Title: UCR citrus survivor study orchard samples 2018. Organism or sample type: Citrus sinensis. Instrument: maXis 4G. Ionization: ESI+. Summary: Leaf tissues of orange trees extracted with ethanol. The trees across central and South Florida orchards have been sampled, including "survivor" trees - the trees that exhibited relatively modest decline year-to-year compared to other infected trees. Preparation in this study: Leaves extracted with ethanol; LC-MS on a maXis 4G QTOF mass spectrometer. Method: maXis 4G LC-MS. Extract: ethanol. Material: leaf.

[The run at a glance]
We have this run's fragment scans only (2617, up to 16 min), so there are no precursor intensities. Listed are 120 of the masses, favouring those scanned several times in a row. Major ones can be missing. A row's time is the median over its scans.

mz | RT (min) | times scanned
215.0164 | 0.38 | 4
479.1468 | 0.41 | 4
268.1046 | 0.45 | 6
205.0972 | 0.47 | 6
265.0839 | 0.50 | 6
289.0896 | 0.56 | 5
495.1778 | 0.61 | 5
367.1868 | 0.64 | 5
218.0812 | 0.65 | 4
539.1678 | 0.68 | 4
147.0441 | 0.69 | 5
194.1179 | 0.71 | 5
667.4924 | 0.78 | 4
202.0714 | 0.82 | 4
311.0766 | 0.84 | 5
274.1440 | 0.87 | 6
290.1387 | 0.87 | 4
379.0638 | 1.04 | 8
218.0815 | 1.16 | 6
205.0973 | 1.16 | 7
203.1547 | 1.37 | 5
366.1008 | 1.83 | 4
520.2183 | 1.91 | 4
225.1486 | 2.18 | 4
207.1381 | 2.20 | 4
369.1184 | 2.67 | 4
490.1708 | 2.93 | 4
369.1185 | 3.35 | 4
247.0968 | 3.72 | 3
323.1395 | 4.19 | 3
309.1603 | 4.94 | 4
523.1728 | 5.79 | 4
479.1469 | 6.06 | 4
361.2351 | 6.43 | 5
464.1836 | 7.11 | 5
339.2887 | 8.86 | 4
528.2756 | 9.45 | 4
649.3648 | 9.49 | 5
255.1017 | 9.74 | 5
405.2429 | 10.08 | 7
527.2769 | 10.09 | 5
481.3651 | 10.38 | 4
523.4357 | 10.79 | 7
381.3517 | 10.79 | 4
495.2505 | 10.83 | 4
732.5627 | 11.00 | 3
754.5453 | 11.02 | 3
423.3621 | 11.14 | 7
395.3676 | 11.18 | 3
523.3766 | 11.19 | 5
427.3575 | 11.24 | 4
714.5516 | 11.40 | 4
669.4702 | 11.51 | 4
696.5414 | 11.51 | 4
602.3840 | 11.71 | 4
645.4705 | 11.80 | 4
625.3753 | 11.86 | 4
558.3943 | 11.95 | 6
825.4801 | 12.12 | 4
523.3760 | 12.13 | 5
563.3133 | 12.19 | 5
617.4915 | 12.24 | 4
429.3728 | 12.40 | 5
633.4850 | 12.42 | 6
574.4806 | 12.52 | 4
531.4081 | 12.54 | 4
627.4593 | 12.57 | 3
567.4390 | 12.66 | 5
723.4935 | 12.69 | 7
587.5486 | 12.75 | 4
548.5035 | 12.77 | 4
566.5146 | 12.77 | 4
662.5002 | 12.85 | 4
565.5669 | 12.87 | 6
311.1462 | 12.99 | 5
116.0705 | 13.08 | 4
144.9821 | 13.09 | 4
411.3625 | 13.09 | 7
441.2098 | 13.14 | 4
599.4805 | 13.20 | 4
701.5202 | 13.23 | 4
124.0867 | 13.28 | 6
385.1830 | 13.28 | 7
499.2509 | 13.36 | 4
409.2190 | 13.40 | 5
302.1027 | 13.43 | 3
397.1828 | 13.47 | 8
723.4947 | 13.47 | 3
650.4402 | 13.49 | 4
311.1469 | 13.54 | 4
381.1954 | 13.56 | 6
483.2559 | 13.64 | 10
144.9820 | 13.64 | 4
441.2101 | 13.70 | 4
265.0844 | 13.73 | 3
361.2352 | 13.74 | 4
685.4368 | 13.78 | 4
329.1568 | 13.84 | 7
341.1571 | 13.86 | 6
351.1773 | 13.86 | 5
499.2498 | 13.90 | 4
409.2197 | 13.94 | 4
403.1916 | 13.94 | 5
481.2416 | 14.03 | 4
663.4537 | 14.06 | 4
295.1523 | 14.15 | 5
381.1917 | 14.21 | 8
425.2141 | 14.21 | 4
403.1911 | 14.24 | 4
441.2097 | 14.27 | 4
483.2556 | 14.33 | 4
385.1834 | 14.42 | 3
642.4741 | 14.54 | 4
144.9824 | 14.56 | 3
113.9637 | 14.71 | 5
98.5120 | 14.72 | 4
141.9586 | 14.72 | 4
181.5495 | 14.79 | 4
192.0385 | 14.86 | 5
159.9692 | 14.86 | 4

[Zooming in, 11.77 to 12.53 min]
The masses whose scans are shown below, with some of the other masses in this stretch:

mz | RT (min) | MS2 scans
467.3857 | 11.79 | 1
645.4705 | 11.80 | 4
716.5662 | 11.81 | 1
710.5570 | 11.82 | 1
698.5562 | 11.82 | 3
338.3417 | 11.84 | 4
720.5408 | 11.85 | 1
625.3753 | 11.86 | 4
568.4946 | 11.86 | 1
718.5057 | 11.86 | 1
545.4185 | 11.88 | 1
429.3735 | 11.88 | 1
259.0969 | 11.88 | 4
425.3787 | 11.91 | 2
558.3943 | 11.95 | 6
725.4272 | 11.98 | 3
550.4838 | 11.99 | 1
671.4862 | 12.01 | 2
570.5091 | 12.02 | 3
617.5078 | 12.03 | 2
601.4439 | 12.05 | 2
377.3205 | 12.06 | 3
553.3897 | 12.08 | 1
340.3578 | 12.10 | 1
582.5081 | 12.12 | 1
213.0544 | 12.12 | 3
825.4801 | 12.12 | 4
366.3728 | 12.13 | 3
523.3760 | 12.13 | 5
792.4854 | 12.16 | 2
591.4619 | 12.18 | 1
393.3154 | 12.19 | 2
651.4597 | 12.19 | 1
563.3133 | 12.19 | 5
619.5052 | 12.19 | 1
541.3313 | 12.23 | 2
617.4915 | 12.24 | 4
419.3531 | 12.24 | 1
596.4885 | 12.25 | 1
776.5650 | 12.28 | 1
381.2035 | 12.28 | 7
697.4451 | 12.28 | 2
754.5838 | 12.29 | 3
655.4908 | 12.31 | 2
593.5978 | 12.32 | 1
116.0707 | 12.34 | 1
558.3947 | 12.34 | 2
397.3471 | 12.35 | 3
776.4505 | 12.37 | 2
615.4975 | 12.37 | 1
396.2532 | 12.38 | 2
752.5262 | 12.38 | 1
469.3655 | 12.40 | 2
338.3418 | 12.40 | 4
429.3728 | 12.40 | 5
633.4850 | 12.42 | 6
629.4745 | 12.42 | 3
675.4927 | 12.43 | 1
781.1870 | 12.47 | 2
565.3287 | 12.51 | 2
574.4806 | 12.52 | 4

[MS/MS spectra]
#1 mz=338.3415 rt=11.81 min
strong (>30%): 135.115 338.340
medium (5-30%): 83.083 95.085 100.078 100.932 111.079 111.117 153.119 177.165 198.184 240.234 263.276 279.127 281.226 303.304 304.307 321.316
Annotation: Tentative composition C22H44NO+.

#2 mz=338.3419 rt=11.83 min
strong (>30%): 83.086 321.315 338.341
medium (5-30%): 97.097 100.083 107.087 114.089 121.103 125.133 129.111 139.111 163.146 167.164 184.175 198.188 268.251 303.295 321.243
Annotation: The ion is C22H44NO+.

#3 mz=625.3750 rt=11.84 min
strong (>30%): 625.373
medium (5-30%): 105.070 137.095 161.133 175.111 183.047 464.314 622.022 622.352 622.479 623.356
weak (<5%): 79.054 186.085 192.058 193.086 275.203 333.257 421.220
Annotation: By mass alone: 161.133 C12H17+, 105.070 C8H9+, 79.054 C6H7+. No formula scored well. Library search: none.

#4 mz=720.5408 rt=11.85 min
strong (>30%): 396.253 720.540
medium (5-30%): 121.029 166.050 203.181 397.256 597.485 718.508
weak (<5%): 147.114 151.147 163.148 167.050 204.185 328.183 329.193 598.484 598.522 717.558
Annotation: Probably HexCer 34:2;O2, C40H75NO8, as [M+Na]+. This ion alone may not settle the call.
Peak assignments:
- 151.147 = C11H19+
- 163.148 = C12H19+
- 166.050 = C8H8NO3+
- 329.193 = C15H30NaO6+
- 598.484 = C38H64NO4+
- 598.522 = C39H68NO3+
- 720.540 = C40H75NNaO8+ (precursor)

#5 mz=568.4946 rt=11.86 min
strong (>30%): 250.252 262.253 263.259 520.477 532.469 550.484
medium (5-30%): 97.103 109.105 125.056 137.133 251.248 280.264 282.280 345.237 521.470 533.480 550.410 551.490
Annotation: A weak lead: Cer 34:2;O4, C34H65NO5, [M+H]+.
Peak assignments:
- 137.133 = C10H17+
- 250.252 = C17H32N+
- 262.253 = C18H32N+
- 280.264 = C18H34NO+
- 282.280 = C18H36NO+
- 532.469 = C34H62NO3+ (2 H2O lost)
- 533.480 = C34H63NO3+•
- 550.484 = C34H64NO4+ (H2O lost)

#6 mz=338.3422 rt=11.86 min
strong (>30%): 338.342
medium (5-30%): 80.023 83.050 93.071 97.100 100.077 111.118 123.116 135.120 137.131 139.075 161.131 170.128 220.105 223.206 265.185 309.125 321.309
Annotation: Tentative composition C22H44NO+.

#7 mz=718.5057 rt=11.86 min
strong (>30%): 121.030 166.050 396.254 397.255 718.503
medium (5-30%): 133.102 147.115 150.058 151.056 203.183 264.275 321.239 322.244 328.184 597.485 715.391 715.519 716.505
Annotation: By mass alone: 133.102 C10H13+. No formula scored well. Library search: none.

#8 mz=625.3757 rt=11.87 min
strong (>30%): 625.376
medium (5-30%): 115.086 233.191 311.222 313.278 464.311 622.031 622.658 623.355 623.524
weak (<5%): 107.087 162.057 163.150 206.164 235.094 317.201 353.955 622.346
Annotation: By mass alone: 115.086 C5H11N2O+. No formula scored well. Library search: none.

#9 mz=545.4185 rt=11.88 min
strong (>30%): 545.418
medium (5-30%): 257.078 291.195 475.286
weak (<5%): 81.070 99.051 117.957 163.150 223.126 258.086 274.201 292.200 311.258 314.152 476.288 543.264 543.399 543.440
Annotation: By mass alone: 81.070 C6H9+. No formula scored well. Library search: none.

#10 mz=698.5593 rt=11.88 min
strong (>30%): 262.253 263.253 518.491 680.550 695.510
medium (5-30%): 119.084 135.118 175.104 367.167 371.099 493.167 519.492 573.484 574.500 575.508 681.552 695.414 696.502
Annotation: Appears at about the same time as scan 4, and the two masses fit one molecule, C40H75NO8, as [M+Na]+ there and [M+H]+ here. That would make the ion C40H76NO8+.

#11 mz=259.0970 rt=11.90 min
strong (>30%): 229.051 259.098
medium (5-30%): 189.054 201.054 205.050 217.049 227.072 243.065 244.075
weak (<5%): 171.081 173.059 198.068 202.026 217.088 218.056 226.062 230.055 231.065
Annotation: Ion C15H15O4+, likely [M+H]+ of C15H14O4; structure open.

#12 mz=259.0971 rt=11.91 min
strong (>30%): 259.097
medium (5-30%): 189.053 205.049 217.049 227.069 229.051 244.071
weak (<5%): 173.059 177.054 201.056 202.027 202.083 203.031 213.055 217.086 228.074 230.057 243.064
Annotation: Ion C15H15O4+, likely [M+H]+ of C15H14O4; structure open.
Ranked candidates for C15H14O4 [M+H]+:
- Xanthoxyletin, COc1c2c(cc3oc(=O)ccc13)OC(C)(C)C=C2 0.24
- 5-Methoxyseselin, COc1cc2c(c3oc(=O)ccc13)C=CC(C)(C)O2 0.07
- something else 0.69
Peak assignments:
- 173.059 = C11H9O2+ (C4H6O2 lost)
- 177.054 = C10H9O3+ (C5H6O lost)
- 201.056 = C12H9O3+ (C3H6O lost)
- 202.027 = C11H6O4+•
- 205.049 = C11H9O4+ (C4H6 lost)
- 213.055 = C13H9O3+ (C2H6O lost)
- 217.049 = C12H9O4+ (C3H6 lost)
- 217.086 = C13H13O3+ (C2H2O lost)
- 227.069 = C14H11O3+ (CH4O lost)
- 229.051 = C13H9O4+ (C2H6 lost)
- 243.064 = C14H11O4+ (CH4 lost)
- 244.071 = C14H12O4+•
- 259.097 = C15H15O4+ (precursor)

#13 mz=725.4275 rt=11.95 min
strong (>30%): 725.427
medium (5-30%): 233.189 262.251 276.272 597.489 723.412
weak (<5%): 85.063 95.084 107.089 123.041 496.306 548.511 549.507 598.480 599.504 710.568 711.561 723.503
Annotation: Tentative composition C42H61O10+. This scan alone may not settle the call.

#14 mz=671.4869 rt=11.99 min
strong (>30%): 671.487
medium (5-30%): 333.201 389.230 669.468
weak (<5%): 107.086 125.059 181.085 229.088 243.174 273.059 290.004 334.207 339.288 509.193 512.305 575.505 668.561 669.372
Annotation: By mass alone: 107.086 C8H11+. No formula scored well. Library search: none.

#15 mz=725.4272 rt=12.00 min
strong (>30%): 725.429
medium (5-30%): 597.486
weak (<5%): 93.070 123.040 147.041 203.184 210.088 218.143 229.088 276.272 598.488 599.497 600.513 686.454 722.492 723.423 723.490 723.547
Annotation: Tentative composition C42H61O10+. This scan alone may not settle the call.

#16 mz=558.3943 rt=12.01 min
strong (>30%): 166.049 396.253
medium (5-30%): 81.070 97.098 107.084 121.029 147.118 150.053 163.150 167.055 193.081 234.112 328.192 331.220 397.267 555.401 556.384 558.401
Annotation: By mass alone: 147.118 C11H15+, 81.070 C6H9+. No formula scored well. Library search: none.

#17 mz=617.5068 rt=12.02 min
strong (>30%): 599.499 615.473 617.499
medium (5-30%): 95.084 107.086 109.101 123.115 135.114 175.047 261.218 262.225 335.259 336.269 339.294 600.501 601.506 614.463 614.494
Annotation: By mass alone: 109.101 C8H13+, 107.086 C8H11+. No formula scored well. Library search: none.

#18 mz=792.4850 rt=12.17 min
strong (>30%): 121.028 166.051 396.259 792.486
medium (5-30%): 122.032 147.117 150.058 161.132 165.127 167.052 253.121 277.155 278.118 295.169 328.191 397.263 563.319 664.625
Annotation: By mass alone: 161.132 C12H17+, 147.117 C11H15+. No formula scored well. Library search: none.

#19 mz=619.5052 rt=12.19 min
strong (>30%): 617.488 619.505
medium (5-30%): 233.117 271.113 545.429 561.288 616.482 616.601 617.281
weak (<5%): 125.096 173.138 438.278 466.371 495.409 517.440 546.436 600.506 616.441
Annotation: Candidate ion formulas, none certain: C37H67N2O5+, score 0.20. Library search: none.

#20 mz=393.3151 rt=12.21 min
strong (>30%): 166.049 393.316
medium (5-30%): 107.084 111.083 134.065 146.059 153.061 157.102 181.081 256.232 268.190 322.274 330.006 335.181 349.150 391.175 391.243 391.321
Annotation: Tentative composition C28H41O+. This scan alone may not settle the call. Much of the strong signal is not assigned to this ion.

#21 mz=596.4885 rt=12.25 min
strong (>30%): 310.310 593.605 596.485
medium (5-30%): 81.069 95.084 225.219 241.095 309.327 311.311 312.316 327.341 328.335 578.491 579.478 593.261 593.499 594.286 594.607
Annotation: Tentative composition C35H66NO6+. This scan alone may not settle the call.
Peak assignments:
- 81.069 = C6H9+
- 310.310 = C20H40NO+
- 596.485 = C35H66NO6+ (precursor)

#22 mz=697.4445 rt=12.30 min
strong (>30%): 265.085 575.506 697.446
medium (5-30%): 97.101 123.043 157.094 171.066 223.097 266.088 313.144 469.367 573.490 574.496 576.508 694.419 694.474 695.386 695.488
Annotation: By mass alone: 97.101 C7H13+. No formula scored well. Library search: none.

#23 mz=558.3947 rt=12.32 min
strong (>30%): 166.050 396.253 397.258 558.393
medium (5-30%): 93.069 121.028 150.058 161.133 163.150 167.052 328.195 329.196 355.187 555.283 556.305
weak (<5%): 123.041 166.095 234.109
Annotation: By mass alone: 161.133 C12H17+, 93.069 C7H9+. No formula scored well. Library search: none.

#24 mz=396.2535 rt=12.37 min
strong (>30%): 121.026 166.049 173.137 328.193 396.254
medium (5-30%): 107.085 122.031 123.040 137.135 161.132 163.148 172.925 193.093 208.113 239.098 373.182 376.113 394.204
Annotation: Tentative composition C25H34NO3+. Much of the strong signal is not assigned to this ion.

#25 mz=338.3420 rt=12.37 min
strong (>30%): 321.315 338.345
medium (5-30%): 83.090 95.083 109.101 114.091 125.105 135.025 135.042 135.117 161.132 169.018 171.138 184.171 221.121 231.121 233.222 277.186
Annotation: Precursor loses NH3 to 321.315. By mass alone: 135.117 C10H15+, 109.101 C8H13+. Candidate ion formulas, none certain: C22H44NO+, score 0.39. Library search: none.

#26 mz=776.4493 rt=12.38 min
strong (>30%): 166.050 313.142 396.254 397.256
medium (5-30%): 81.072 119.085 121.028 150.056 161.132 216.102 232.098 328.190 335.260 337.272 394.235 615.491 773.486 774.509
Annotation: By mass alone: 161.132 C12H17+. No formula scored well. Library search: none.

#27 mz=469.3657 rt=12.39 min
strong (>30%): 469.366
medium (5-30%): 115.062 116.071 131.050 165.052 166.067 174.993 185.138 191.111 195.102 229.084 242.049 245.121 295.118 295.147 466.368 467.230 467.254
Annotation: By mass alone: 116.071 C5H10NO2+. No formula scored well. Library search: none.

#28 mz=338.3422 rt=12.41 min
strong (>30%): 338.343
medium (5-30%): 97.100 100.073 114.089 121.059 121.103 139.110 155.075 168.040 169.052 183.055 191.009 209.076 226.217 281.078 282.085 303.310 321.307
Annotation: Tentative composition C22H44NO+.

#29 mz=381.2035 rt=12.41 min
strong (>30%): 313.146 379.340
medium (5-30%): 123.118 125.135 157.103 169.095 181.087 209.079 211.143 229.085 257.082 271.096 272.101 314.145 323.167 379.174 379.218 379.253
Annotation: Tentative composition C22H30NaO4+.

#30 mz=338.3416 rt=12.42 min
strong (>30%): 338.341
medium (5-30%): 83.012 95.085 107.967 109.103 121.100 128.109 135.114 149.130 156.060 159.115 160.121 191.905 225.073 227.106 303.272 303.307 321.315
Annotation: Tentative composition C22H44NO+.

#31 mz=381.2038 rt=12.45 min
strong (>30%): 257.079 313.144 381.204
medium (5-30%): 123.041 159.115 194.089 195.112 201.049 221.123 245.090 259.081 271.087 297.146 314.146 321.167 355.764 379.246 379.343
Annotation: Tentative composition C22H30NaO4+.

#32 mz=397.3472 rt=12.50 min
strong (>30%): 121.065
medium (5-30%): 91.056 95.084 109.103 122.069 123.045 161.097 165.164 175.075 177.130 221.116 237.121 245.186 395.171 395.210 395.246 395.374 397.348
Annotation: Tentative composition C28H45O+.

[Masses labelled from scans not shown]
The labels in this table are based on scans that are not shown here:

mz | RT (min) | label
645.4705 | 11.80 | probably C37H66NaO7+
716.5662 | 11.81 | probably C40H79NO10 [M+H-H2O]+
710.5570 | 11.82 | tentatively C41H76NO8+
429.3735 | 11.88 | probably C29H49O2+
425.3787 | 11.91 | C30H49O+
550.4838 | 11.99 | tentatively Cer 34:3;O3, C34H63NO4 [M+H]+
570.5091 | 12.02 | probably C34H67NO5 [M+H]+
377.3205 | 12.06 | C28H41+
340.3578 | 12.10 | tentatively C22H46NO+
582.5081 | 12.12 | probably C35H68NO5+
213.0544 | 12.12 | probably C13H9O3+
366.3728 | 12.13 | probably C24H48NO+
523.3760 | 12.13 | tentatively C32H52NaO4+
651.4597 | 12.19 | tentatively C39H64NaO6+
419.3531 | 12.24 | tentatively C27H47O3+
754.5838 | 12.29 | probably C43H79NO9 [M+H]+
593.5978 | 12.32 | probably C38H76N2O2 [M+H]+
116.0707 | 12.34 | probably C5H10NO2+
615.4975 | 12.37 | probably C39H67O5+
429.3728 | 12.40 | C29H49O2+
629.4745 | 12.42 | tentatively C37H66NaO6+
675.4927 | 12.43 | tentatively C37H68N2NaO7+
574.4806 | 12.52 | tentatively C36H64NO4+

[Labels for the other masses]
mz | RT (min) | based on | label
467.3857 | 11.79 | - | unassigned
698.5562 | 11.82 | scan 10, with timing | probably [M+H]+ of the molecule that gives 720.5408 (likely HexCer 34:2;O2)
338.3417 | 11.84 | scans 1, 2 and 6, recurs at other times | tentatively C22H44NO+ (perhaps background, or a peak's tail)
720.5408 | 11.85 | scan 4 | likely HexCer 34:2;O2, C40H75NO8 [M+Na]+
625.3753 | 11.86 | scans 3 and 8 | unassigned
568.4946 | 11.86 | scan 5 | tentatively Cer 34:2;O4, C34H65NO5 [M+H]+
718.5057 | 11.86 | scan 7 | unassigned
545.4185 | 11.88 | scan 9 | unassigned
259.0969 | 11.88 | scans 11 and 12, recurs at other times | probably C15H14O4 [M+H]+ (perhaps background, or a peak's tail)
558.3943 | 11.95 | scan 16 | unassigned
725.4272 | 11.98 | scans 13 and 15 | tentatively C42H61O10+
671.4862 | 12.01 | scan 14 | unassigned
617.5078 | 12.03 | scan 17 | unassigned
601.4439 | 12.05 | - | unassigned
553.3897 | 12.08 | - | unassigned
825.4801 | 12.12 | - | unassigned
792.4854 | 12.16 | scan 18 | unassigned
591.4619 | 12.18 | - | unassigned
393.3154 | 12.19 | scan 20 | tentatively C28H41O+ (the spectrum may be mixed)
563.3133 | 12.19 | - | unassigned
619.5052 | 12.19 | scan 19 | unassigned
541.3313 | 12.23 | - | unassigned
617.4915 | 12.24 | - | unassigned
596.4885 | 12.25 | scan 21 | tentatively C35H66NO6+
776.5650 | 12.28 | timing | probably [M+Na]+ of the molecule that gives 754.5838 (C43H79NO9)
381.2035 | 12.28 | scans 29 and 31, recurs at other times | tentatively C22H30NaO4+ (perhaps background, or a peak's tail)
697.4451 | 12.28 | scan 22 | unassigned
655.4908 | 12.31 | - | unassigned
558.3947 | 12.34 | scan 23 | unassigned
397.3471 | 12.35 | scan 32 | tentatively C28H45O+
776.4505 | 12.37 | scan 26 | unassigned
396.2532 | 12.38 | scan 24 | tentatively C25H34NO3+ (the spectrum may be mixed)
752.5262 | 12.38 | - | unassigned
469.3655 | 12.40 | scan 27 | unassigned
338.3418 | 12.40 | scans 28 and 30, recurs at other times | tentatively C22H44NO+ (perhaps background, or a peak's tail)
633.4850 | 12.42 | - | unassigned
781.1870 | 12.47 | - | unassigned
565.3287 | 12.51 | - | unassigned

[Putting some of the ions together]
- At 11.85 min, 2 masses probably come from one molecule, likely HexCer 34:2;O2 (C40H75NO8): 720.5408 [M+Na]+ and 698.5562 [M+H]+.
- At 12.29 min, 2 masses probably come from one molecule, C43H79NO9: 754.5838 [M+H]+ and 776.5650 [M+Na]+.